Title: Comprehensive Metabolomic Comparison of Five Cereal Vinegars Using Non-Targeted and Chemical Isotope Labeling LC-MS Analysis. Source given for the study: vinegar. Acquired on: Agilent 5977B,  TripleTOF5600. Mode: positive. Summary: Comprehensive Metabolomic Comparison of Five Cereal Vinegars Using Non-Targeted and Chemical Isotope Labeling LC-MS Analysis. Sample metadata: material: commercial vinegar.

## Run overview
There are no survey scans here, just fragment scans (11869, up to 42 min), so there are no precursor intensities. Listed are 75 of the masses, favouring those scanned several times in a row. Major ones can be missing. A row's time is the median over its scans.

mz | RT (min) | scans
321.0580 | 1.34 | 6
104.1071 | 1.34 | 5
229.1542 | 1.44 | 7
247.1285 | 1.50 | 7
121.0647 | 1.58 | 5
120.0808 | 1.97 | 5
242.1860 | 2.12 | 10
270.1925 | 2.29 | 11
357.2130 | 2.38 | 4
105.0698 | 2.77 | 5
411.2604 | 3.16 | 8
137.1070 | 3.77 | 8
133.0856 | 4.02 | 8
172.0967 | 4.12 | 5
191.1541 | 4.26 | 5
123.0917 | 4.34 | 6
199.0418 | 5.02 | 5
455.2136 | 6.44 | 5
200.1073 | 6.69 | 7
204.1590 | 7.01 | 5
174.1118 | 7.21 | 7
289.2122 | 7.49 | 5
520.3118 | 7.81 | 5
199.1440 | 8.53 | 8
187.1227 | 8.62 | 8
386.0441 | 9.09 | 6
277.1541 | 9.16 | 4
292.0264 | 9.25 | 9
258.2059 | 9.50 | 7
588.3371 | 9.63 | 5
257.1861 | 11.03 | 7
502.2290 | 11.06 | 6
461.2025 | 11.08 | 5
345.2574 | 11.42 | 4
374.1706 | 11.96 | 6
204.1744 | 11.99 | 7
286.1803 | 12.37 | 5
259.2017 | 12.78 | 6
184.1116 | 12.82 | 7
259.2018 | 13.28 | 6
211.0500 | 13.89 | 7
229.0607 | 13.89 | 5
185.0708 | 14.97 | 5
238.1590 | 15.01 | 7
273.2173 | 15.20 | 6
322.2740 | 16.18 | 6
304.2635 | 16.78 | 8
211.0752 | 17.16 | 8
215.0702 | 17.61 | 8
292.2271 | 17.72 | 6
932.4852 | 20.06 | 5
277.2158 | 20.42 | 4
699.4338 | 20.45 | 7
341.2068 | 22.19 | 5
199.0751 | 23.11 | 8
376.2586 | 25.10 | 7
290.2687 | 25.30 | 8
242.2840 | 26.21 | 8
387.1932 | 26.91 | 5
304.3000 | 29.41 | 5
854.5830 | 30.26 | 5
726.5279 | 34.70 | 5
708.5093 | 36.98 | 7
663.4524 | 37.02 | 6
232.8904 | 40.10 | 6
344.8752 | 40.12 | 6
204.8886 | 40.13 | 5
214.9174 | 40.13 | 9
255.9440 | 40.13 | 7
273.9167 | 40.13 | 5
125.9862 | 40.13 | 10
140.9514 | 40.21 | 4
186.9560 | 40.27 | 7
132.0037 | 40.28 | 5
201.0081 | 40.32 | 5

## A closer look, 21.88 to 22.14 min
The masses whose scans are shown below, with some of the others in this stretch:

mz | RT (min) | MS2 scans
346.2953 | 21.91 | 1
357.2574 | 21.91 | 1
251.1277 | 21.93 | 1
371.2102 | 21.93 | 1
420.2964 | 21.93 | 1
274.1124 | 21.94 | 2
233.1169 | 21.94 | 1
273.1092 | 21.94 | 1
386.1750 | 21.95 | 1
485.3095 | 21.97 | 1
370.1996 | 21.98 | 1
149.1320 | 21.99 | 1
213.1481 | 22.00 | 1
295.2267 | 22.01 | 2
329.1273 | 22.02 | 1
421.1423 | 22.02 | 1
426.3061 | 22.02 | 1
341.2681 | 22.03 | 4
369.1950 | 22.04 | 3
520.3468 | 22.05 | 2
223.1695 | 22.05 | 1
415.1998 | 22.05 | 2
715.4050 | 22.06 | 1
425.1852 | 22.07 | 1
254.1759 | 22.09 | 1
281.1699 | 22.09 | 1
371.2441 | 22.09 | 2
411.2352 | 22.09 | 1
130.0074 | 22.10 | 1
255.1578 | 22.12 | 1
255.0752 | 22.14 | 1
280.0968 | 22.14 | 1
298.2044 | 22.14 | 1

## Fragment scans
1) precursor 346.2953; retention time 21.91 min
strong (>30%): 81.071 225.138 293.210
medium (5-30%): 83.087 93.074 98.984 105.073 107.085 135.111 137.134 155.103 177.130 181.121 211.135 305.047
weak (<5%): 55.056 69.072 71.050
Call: Fragments with one fitting formula: 137.134 C10H17+, 83.087 C6H11+, 81.071 C6H9+.

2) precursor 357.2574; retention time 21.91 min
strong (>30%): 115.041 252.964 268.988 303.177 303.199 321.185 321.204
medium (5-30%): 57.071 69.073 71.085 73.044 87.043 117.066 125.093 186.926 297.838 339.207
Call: Fragments with one fitting formula: 87.043 C4H7O2+, 71.085 C5H11+, 57.071 C4H9+.

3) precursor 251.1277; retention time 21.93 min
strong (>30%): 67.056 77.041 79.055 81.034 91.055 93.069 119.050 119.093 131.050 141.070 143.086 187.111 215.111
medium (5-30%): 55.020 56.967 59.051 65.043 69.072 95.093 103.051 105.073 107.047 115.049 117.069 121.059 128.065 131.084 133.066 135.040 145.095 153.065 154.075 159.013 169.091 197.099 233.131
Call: Assigned ions: 91.055 C7H7+, 81.034 C5H5O+, 79.055 C6H7+. The ion is C14H19O4+.

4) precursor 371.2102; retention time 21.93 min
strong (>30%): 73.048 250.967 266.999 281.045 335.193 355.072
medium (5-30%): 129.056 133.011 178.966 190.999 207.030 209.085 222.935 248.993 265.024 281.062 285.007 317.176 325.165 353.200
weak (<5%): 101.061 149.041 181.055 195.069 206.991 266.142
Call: Likely siloxane background ion.

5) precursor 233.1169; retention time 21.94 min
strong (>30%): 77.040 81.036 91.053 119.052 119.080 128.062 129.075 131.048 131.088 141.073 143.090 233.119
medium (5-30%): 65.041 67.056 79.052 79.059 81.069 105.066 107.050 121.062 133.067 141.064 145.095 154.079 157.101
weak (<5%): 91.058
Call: Ion C14H17O3+, likely [M+H]+ of C14H16O3; structure open. Some main peaks are unassigned, so the spectrum may be mixed.

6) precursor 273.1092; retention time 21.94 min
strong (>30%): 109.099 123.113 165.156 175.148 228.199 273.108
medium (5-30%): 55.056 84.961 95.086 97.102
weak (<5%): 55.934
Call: The ion is C14H18NaO4+. This ion alone may not settle the call.

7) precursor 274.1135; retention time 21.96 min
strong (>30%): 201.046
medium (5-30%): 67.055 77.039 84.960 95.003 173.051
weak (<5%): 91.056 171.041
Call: Fragments with one fitting formula: 67.055 C5H7+.

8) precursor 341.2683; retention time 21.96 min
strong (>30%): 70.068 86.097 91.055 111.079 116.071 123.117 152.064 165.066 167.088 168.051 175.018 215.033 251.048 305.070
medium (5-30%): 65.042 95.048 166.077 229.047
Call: Fragments with one fitting formula: 123.117 C9H15+, 116.071 C5H10NO2+, 91.055 C7H7+, 86.097 C5H12N+.

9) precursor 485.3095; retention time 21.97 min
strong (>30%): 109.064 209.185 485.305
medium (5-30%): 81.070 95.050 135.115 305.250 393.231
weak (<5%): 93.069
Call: Neutral losses: C6H12O6 to 305.250. Fragments with one fitting formula: 81.070 C6H9+.

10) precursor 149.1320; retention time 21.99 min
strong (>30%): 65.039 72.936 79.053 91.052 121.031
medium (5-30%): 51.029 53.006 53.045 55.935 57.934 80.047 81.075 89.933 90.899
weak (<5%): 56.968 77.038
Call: Peaks explained: 77.038 C6H5+, 65.039 C5H5+. Best ion formula, uncertain: C11H17+. Some main peaks are unassigned, so the spectrum may be mixed.

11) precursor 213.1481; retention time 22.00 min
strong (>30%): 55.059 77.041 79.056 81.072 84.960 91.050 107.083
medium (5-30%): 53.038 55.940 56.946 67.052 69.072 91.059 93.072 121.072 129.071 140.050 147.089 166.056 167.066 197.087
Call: Best ion formula, uncertain: C12H21O3+. Some main peaks are unassigned, so the spectrum may be mixed.

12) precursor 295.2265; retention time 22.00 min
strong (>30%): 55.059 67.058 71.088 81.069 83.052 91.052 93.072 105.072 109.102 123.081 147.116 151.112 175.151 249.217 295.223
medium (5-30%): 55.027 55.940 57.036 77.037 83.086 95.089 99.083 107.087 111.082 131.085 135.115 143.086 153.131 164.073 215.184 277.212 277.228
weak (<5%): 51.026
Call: Fragments with one fitting formula: 109.102 C8H13+, 83.086 C6H11+.

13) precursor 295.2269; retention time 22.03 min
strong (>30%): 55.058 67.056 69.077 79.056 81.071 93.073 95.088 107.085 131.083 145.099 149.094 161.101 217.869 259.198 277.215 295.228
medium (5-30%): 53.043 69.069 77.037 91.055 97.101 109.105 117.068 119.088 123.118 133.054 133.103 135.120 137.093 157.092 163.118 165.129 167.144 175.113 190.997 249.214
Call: The ion is C18H31O3+. Some main peaks are unassigned, so the spectrum may be mixed.

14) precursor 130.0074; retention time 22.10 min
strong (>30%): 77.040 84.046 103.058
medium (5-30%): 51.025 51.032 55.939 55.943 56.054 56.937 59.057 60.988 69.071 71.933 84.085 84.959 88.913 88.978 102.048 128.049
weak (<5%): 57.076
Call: No annotation.

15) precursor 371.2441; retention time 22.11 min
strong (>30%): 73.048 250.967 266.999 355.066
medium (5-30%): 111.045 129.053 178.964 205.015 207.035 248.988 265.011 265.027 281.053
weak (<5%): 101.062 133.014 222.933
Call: Likely siloxane background ion.

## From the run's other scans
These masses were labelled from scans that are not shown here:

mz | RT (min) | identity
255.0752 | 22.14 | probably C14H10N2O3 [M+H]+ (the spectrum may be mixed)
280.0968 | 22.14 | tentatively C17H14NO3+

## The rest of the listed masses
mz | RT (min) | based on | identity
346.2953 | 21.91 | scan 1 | unlabelled
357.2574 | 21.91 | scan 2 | unlabelled
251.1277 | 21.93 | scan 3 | C14H19O4+
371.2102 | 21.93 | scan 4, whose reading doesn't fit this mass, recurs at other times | unlabelled (perhaps background, or a peak's tail)
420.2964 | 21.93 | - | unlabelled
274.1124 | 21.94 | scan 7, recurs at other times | unlabelled (perhaps background, or a peak's tail)
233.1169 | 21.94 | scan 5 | probably C14H16O3 [M+H]+ (the spectrum may be mixed)
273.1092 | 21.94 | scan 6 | probably C14H18NaO4+
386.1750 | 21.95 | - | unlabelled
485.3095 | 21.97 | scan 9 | unlabelled
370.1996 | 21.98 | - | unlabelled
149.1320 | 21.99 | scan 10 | tentatively C11H17+ (the spectrum may be mixed)
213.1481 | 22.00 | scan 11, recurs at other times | tentatively C12H21O3+ (the spectrum may be mixed) (perhaps background, or a peak's tail)
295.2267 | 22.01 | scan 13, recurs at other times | probably C18H31O3+ (the spectrum may be mixed) (perhaps background, or a peak's tail)
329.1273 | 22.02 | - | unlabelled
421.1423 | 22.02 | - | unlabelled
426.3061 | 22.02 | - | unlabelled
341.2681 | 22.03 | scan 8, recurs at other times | unlabelled (perhaps background, or a peak's tail)
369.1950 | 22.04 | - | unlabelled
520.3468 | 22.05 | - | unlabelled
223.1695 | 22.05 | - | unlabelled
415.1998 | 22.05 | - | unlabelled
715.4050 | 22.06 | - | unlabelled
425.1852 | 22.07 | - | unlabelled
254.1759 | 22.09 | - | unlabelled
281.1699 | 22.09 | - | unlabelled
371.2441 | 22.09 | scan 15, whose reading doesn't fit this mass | unlabelled
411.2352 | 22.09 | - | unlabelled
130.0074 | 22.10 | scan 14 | unlabelled
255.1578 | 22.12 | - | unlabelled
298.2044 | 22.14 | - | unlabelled